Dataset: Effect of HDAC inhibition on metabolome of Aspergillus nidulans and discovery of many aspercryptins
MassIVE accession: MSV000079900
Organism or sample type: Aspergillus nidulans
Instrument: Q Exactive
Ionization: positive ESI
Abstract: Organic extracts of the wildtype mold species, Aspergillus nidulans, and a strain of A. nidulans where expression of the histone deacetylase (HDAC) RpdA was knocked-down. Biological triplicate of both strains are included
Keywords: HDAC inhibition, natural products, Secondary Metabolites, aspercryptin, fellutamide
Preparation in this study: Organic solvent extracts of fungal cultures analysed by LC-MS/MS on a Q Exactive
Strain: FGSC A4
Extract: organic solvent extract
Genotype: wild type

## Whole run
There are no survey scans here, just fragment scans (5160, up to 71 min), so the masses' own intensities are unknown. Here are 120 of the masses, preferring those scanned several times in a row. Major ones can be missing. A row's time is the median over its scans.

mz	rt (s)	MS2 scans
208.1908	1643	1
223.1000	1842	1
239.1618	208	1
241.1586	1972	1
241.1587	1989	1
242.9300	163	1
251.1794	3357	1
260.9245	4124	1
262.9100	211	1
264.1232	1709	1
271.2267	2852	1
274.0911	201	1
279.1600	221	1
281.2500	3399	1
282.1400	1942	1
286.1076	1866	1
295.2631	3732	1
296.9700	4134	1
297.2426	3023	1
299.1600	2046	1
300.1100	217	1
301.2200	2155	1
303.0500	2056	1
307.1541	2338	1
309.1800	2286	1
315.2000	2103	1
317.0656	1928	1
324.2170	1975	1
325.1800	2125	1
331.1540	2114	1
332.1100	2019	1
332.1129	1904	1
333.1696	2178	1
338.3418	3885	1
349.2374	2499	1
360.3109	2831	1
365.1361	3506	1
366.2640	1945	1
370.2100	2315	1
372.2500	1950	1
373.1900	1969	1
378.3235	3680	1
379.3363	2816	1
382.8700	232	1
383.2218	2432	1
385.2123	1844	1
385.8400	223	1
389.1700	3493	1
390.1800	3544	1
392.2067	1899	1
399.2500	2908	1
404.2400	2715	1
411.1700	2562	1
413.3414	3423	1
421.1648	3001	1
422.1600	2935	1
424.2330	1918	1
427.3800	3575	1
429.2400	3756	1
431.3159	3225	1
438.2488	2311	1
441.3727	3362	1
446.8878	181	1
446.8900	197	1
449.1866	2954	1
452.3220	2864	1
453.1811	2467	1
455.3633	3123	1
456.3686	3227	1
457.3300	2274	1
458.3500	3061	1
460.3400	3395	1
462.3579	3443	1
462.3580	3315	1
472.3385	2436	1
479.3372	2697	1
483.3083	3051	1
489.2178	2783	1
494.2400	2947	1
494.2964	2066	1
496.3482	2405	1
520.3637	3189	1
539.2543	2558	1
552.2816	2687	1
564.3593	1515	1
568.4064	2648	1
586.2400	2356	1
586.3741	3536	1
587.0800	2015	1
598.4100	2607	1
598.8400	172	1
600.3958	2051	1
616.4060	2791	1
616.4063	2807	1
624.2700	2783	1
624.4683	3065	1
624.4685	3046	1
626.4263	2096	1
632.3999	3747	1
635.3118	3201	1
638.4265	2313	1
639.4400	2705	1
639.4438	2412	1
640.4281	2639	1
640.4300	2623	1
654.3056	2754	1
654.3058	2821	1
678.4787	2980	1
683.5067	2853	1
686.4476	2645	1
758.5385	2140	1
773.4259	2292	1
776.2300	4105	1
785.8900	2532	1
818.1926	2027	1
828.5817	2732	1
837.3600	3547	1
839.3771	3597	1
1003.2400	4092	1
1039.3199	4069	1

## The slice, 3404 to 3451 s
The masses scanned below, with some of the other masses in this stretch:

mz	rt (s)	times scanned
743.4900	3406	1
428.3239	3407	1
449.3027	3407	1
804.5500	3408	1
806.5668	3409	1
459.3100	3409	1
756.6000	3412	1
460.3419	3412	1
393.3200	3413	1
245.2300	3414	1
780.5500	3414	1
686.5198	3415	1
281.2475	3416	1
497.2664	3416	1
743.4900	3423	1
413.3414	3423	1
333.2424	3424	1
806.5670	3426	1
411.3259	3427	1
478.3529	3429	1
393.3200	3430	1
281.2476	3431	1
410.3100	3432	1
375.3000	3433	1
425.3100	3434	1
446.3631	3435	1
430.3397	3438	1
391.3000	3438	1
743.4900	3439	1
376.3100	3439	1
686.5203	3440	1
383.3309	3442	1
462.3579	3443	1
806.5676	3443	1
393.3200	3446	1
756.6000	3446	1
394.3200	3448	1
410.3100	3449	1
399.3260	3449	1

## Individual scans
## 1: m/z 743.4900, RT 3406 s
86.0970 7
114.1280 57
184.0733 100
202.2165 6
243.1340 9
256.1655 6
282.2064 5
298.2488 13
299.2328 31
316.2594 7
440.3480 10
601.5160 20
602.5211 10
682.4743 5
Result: Small ions: 114.1280 C7H16N+, 86.0970 C5H12N+. No confident formula. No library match.

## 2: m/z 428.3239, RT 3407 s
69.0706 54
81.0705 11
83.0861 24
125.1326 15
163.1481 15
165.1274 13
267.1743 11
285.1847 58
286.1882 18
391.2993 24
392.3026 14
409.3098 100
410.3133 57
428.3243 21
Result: The ion is C28H43O3+. The selected precursor is its M+1 isotope peak.

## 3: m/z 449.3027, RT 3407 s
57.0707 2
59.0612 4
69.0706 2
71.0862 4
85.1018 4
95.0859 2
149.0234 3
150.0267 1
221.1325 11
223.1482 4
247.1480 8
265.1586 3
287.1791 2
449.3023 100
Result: Best ion formula, uncertain: C28H42NaO3+. This ion alone may not settle the call.
Peaks:
  449.3023: C28H42NaO3+ precursor
  265.1586: C19H21O+
  223.1482: C17H19+
  221.1325: C17H17+
  149.0234: C8H5O3+
  95.0859: C7H11+
  85.1018: C6H13+
  71.0862: C5H11+
  69.0706: C5H9+
  57.0707: C4H9+

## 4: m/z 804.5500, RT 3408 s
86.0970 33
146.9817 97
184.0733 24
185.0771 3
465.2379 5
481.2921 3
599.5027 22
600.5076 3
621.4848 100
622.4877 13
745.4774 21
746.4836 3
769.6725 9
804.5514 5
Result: Likely formula C44H80NO8P ([M+Na]+, ion C44H80NNaO8P+).
Peaks:
  804.5514: C44H80NNaO8P+ precursor
  745.4774: C41H71NaO8P+ (C3H9N lost)
  465.2379: C23H39NaO6P+
  146.9817: C2H5NaO4P+
  86.0970: C5H12N+

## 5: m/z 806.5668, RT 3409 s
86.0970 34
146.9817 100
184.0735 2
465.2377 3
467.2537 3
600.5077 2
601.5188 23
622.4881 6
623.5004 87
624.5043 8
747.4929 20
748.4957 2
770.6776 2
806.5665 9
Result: Best ion formula, uncertain: C44H82NNaO8P+.
Peaks:
  806.5665: C44H82NNaO8P+ precursor
  747.4929: C41H73NaO8P+ (C3H9N lost)
  146.9817: C2H5NaO4P+
  86.0970: C5H12N+

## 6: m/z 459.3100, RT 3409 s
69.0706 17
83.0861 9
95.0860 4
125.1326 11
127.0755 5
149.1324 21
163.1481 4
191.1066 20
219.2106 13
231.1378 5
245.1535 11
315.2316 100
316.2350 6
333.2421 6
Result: [M+H]+ of C28H42O5; a weak lead is Chaxine B, CC(C)C(C)C=CC(C)C1CCC2C(=CC(=O)OC3(C)CCC(O)CC3=O)C(=O)CCC21C or something close to it.
Chance of each structure for C28H42O5 [M+H]+:
  Chaxine B, CC(C)C(C)C=CC(C)C1CCC2C(=CC(=O)OC3(C)CCC(O)CC3=O)C(=O)CCC21C 0.41
  CC(C)C(C)C=CC(C)C1CCC2C(=CC(=O)OC3CCC(C)(O)C(=O)C3)C(=O)CCC21C 0.16
  something else 0.43
Peaks:
  333.2421: C21H33O3+
  315.2316: C21H31O2+
  245.1535: C16H21O2+
  231.1378: C15H19O2+
  219.2106: C16H27+
  191.1066: C12H15O2+
  149.1324: C11H17+
  127.0755: C7H11O2+
  125.1326: C9H17+
  95.0860: C7H11+
  83.0861: C6H11+
  69.0706: C5H9+

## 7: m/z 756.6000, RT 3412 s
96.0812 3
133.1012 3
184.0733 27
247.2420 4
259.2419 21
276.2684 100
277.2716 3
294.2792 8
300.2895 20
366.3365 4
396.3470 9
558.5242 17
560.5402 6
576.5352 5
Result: Likely formula C43H81NO9 ([M+H]+, ion C43H82NO9+).
Peaks:
  576.5352: C37H70NO3+
  560.5402: C37H70NO2+
  558.5242: C37H68NO2+
  396.3470: C24H46NO3+
  366.3365: C23H44NO2+
  300.2895: C18H38NO2+
  294.2792: C19H36NO+
  276.2684: C19H34N+
  259.2419: C19H31+
  247.2420: C18H31+

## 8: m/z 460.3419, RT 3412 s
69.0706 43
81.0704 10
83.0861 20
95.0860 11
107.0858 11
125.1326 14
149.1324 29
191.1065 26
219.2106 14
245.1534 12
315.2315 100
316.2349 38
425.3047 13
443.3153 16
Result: Best ion formula, uncertain: C28H46NO4+. This ion alone may not settle the call.
Peaks:
  443.3153: C28H43O4+ (NH3 lost)
  425.3047: C28H41O3+ (H2O + NH3 lost)
  315.2315: C21H31O2+
  245.1534: C16H21O2+
  219.2106: C16H27+
  191.1065: C12H15O2+
  149.1324: C11H17+
  125.1326: C9H17+
  107.0858: C8H11+
  95.0860: C7H11+
  83.0861: C6H11+
  81.0704: C6H9+
  69.0706: C5H9+

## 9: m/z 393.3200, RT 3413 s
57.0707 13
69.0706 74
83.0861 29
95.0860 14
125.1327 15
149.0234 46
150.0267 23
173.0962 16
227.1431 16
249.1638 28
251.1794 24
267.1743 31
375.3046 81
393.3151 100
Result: Small ions: 125.1327 C9H17+, 95.0860 C7H11+, 83.0861 C6H11+, 69.0706 C5H9+, 57.0707 C4H9+. No confident formula. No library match.

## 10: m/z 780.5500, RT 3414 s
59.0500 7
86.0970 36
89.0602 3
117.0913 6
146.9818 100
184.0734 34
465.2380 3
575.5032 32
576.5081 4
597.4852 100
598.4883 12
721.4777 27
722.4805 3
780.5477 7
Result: Likely formula C42H80NO8P ([M+Na]+, ion C42H80NNaO8P+). Class: Glycerophospholipids.
Peaks:
  780.5477: C42H80NNaO8P+ precursor
  721.4777: C39H71NaO8P+ (C3H9N lost)
  146.9818: C2H5NaO4P+
  117.0913: C6H13O2+
  86.0970: C5H12N+
  59.0500: C3H7O+

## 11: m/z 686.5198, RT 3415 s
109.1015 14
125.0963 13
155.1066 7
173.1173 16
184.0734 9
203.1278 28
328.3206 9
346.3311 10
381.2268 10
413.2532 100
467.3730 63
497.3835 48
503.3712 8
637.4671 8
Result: Best ion formula, uncertain: C38H72NO9+.
Peaks:
  637.4671: C37H65O8+
  497.3835: C29H53O6+
  467.3730: C28H51O5+
  413.2532: C22H37O7+
  203.1278: C10H19O4+
  173.1173: C9H17O3+
  155.1066: C9H15O2+
  125.0963: C8H13O+
  109.1015: C8H13+

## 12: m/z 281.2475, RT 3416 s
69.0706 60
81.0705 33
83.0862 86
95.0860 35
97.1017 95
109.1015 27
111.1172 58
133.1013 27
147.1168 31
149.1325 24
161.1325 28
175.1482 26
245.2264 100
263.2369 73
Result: Likely formula C18H32O2 ([M+H]+, ion C18H33O2+). Class: Fatty Acyls.
Peaks:
  263.2369: C18H31O+ (H2O lost)
  245.2264: C18H29+ (2 H2O lost)
  149.1325: C11H17+
  147.1168: C11H15+
  133.1013: C10H13+
  111.1172: C8H15+
  109.1015: C8H13+
  97.1017: C7H13+
  95.0860: C7H11+
  83.0862: C6H11+
  81.0705: C6H9+
  69.0706: C5H9+

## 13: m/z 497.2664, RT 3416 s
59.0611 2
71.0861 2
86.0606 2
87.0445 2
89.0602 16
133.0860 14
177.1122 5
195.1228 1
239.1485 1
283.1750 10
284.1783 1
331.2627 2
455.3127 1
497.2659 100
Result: Small ions: 89.0602 C4H9O2+, 87.0445 C4H7O2+, 86.0606 C4H8NO+, 71.0861 C5H11+, 59.0611 C2H7N2+. Possible markers: 89.0602 (polyethylene glycol unit). No confident formula. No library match.

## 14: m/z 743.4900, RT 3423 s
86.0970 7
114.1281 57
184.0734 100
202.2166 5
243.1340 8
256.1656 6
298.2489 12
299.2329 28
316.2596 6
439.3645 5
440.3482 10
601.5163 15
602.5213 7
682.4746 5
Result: Small ions: 114.1281 C7H16N+, 86.0970 C5H12N+. No confident formula. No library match.

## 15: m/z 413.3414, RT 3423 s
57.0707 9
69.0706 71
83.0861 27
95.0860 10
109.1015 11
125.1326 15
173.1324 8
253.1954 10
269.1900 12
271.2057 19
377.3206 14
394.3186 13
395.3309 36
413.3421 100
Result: The ion is C28H45O2+.
Peaks:
  413.3421: C28H45O2+ precursor
  395.3309: C28H43O+ (H2O lost)
  377.3206: C28H41+ (2 H2O lost)
  271.2057: C19H27O+
  269.1900: C19H25O+
  253.1954: C19H25+
  173.1324: C13H17+
  125.1326: C9H17+
  109.1015: C8H13+
  95.0860: C7H11+
  83.0861: C6H11+
  69.0706: C5H9+
  57.0707: C4H9+

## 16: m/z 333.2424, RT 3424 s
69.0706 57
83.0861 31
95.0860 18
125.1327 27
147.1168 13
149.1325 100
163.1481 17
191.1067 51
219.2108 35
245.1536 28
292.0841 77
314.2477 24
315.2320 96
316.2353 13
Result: Likely formula C21H32O3 ([M+H]+, ion C21H33O3+).
Chance of each structure for C21H32O3 [M+H]+:
  Demethylincisterol A3, CC(C)C(C)C=CC(C)C1CCC2C3=CC(=O)OC3(O)CCC21C 0.17
  Camphosterol A, CC(C=CC(C)C1CCC2C3=CC(=O)OC3CCC21C)C(C)CO 0.12
  Fusariumin C, CCC(C)C(C)C=CC(C)C1CCC2=C(C(=O)O)C(=O)CCC21C 0.05
  Fusosteride A, CC(C)C(C)C=CC(C)C1CCC2=C(CC(=O)O)C(=O)CCC21C 0.05
  something else 0.61
Peaks:
  315.2320: C21H31O2+ (H2O lost)
  245.1536: C16H21O2+ (C5H12O lost)
  219.2108: C16H27+
  191.1067: C12H15O2+
  163.1481: C12H19+
  149.1325: C11H17+
  147.1168: C11H15+
  125.1327: C9H17+
  95.0860: C7H11+
  83.0861: C6H11+
  69.0706: C5H9+

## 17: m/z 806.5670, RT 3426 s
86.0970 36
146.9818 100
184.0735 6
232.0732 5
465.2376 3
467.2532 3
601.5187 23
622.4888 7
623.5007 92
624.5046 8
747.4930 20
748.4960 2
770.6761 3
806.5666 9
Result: Best ion formula, uncertain: C44H82NNaO8P+.
Peaks:
  806.5666: C44H82NNaO8P+ precursor
  747.4930: C41H73NaO8P+ (C3H9N lost)
  146.9818: C2H5NaO4P+
  86.0970: C5H12N+

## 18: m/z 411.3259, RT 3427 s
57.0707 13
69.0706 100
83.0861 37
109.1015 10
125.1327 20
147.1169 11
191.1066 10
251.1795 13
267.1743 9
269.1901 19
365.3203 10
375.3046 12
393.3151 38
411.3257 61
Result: The ion is C28H43O2+. This scan alone may not settle the call.
Peaks:
  411.3257: C28H43O2+ precursor
  393.3151: C28H41O+ (H2O lost)
  375.3046: C28H39+ (2 H2O lost)
  365.3203: C27H41+ (CH2O2 lost)
  269.1901: C19H25O+
  267.1743: C19H23O+
  251.1795: C19H23+
  191.1066: C12H15O2+
  147.1169: C11H15+
  125.1327: C9H17+
  109.1015: C8H13+
  83.0861: C6H11+
  69.0706: C5H9+
  57.0707: C4H9+

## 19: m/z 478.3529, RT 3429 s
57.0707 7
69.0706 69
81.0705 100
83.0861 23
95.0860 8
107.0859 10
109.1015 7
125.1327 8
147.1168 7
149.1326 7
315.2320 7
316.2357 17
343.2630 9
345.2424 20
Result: The ion is C28H48NO5+.
Peaks:
  345.2424: C22H33O3+
  343.2630: C23H35O2+
  315.2320: C21H31O2+
  149.1326: C11H17+
  147.1168: C11H15+
  125.1327: C9H17+
  109.1015: C8H13+
  107.0859: C8H11+
  95.0860: C7H11+
  83.0861: C6H11+
  81.0705: C6H9+
  69.0706: C5H9+
  57.0707: C4H9+

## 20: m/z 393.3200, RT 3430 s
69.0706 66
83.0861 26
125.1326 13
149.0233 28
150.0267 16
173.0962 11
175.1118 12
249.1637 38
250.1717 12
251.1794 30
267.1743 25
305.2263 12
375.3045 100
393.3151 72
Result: Small ions: 125.1326 C9H17+, 83.0861 C6H11+, 69.0706 C5H9+. No confident formula. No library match.

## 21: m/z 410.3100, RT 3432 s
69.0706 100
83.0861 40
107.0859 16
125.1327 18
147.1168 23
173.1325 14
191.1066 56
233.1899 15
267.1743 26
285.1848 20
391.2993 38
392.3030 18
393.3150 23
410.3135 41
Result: Small ions: 173.1325 C13H17+, 147.1168 C11H15+, 125.1327 C9H17+, 107.0859 C8H11+, 83.0861 C6H11+, 69.0706 C5H9+. Tentative formulas, best first: C20H44NO7+ 0.46. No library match.

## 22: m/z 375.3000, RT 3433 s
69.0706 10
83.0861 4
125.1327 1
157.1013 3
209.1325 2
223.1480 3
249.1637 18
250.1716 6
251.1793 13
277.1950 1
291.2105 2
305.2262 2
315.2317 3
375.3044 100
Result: Small ions: 157.1013 C12H13+, 125.1327 C9H17+, 83.0861 C6H11+, 69.0706 C5H9+. Tentative formulas, best first: C23H39N2O2+ 0.12. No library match.

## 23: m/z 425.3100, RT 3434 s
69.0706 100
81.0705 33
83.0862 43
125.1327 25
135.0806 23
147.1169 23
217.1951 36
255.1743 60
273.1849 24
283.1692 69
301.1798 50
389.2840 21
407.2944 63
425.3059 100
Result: Small ions: 147.1169 C11H15+, 125.1327 C9H17+, 83.0862 C6H11+, 81.0705 C6H9+, 69.0706 C5H9+. No confident formula. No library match.

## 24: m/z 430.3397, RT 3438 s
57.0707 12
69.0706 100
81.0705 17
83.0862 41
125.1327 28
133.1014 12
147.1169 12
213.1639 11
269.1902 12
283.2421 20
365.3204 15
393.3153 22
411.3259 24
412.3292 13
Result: Best ion formula, uncertain: C28H45O3+. The selected precursor is its M+1 isotope peak.

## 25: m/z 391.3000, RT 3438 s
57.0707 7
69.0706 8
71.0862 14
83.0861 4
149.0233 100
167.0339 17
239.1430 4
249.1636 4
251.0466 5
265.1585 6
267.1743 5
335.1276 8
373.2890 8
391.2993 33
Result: Small ions: 71.0862 C5H11+, 69.0706 C5H9+, 57.0707 C4H9+. No confident formula. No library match.

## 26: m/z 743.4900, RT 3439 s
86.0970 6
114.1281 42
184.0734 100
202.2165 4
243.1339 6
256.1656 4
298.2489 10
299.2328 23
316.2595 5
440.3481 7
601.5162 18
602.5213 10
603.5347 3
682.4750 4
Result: Small ions: 114.1281 C7H16N+, 86.0970 C5H12N+. No confident formula. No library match.

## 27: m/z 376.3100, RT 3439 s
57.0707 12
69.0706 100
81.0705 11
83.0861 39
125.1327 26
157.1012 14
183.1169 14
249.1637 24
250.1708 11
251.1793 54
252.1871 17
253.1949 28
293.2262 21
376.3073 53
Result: Small ions: 157.1012 C12H13+, 125.1327 C9H17+, 83.0861 C6H11+, 81.0705 C6H9+, 69.0706 C5H9+, 57.0707 C4H9+. No confident formula. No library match.

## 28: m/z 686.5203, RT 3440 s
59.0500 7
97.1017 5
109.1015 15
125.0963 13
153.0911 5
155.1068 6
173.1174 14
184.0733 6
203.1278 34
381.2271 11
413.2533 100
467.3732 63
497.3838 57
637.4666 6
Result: Best ion formula, uncertain: C38H72NO9+.
Peaks:
  637.4666: C37H65O8+
  497.3838: C29H53O6+
  467.3732: C28H51O5+
  413.2533: C22H37O7+
  203.1278: C10H19O4+
  173.1174: C9H17O3+
  155.1068: C9H15O2+
  153.0911: C9H13O2+
  125.0963: C8H13O+
  109.1015: C8H13+
  97.1017: C7H13+
  59.0500: C3H7O+

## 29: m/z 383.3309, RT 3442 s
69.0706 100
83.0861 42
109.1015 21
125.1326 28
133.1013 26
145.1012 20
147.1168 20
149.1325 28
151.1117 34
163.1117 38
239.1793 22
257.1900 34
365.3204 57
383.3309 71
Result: The ion is C27H43O+.
Peaks:
  383.3309: C27H43O+ precursor
  365.3204: C27H41+ (H2O lost)
  257.1900: C18H25O+
  239.1793: C18H23+
  163.1117: C11H15O+
  151.1117: C10H15O+
  149.1325: C11H17+
  147.1168: C11H15+
  145.1012: C11H13+
  133.1013: C10H13+
  125.1326: C9H17+
  109.1015: C8H13+
  83.0861: C6H11+
  69.0706: C5H9+

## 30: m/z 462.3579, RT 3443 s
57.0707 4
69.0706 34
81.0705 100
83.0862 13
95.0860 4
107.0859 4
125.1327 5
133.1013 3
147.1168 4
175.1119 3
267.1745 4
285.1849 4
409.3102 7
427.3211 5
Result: Formula C28H47NO4 ([M+H]+), rings plus double bonds: 6. No structure assigned.
Peaks:
  427.3211: C28H43O3+ (H2O + NH3 lost)
  409.3102: C28H41O2+ (2 H2O + NH3 lost)
  147.1168: C11H15+
  125.1327: C9H17+
  83.0862: C6H11+
  81.0705: C6H9+
  69.0706: C5H9+

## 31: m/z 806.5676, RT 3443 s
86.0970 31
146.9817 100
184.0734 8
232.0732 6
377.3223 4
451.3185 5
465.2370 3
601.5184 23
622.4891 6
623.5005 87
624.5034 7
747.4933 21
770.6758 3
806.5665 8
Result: Best ion formula, uncertain: C44H82NNaO8P+.
Peaks:
  806.5665: C44H82NNaO8P+ precursor
  747.4933: C41H73NaO8P+ (C3H9N lost)
  146.9817: C2H5NaO4P+
  86.0970: C5H12N+

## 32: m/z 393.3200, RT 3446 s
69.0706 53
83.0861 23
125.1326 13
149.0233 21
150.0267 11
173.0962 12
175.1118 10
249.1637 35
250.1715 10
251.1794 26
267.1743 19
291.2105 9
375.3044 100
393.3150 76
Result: Small ions: 125.1326 C9H17+, 83.0861 C6H11+, 69.0706 C5H9+. No confident formula. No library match.

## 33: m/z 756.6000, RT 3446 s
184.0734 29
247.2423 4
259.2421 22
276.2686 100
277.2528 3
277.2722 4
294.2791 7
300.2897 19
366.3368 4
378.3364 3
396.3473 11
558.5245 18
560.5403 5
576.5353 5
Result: Likely formula C43H81NO9 ([M+H]+, ion C43H82NO9+). Class: Sphingolipids.
Peaks:
  576.5353: C37H70NO3+
  560.5403: C37H70NO2+
  558.5245: C37H68NO2+
  396.3473: C24H46NO3+
  366.3368: C23H44NO2+
  300.2897: C18H38NO2+
  294.2791: C19H36NO+
  276.2686: C19H34N+
  259.2421: C19H31+

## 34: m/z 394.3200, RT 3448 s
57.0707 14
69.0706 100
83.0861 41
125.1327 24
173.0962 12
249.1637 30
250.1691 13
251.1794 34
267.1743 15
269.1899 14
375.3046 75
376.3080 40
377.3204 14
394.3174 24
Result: Small ions: 125.1327 C9H17+, 83.0861 C6H11+, 69.0706 C5H9+, 57.0707 C4H9+. No confident formula. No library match.

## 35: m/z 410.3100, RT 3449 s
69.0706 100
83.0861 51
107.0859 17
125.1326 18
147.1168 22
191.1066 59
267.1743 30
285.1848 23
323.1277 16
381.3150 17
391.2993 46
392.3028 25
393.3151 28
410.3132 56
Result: Tentative formulas, best first: C20H44NO7+ 0.54. Under C20H44NO7+: assigned product ions: 392.3028 C20H42NO6+, 191.1066 C12H15O2+, 147.1168 C11H15+, 125.1326 C9H17+, 107.0859 C8H11+, 83.0861 C6H11+, 69.0706 C5H9+. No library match.

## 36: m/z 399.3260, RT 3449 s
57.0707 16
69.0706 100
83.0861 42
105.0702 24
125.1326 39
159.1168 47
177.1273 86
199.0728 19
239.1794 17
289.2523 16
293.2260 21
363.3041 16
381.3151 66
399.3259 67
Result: The ion is C27H43O2+.
Peaks:
  399.3259: C27H43O2+ precursor
  381.3151: C27H41O+ (H2O lost)
  289.2523: C20H33O+
  239.1794: C18H23+
  177.1273: C12H17O+
  159.1168: C12H15+
  125.1326: C9H17+
  105.0702: C8H9+
  83.0861: C6H11+
  69.0706: C5H9+
  57.0707: C4H9+

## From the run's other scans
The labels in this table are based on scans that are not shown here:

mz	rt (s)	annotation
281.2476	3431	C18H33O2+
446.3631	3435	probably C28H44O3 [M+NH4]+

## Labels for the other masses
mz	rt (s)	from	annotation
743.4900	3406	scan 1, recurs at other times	unknown (perhaps background, or a peak's tail)
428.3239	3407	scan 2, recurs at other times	perhaps an isotope peak of C28H43O3+ (perhaps background, or a peak's tail)
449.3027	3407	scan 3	tentatively C28H42NaO3+
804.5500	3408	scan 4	probably C44H80NO8P [M+Na]+
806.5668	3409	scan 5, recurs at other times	tentatively C44H82NNaO8P+ (perhaps background, or a peak's tail)
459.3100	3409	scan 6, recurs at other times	tentatively Chaxine B or an isomer, C28H42O5 [M+H]+ (perhaps background, or a peak's tail)
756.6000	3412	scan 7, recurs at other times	probably C43H81NO9 [M+H]+ (perhaps background, or a peak's tail)
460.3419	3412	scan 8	tentatively C28H46NO4+
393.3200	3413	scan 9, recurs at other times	unknown (perhaps background, or a peak's tail)
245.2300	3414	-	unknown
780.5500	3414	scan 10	probably C42H80NO8P [M+Na]+
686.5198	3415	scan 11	tentatively C38H72NO9+
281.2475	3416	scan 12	probably C18H32O2 [M+H]+
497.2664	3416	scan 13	unknown
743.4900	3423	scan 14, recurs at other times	unknown (perhaps background, or a peak's tail)
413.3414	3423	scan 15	C28H45O2+
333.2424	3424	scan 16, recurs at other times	probably C21H32O3 [M+H]+ (perhaps background, or a peak's tail)
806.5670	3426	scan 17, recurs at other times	tentatively C44H82NNaO8P+ (perhaps background, or a peak's tail)
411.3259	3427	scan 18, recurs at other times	probably C28H43O2+ (perhaps background, or a peak's tail)
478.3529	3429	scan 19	C28H48NO5+
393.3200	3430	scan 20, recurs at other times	unknown (perhaps background, or a peak's tail)
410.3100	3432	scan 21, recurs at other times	unknown (perhaps background, or a peak's tail)
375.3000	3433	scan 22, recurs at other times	unknown (perhaps background, or a peak's tail)
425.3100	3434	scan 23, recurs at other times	unknown (perhaps background, or a peak's tail)
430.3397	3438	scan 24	perhaps an isotope peak of C28H45O3+
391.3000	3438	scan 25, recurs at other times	unknown (perhaps background, or a peak's tail)
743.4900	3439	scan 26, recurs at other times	unknown (perhaps background, or a peak's tail)
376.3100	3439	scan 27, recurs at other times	unknown (perhaps background, or a peak's tail)
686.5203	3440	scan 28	tentatively C38H72NO9+
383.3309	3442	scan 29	C27H43O+
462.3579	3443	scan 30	probably C28H47NO4 [M+H]+
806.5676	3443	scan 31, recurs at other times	tentatively C44H82NNaO8P+ (perhaps background, or a peak's tail)
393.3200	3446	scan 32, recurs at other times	unknown (perhaps background, or a peak's tail)
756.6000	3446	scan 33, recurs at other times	probably C43H81NO9 [M+H]+ (perhaps background, or a peak's tail)
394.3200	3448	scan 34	unknown
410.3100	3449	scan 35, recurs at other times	unknown (perhaps background, or a peak's tail)
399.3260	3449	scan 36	C27H43O2+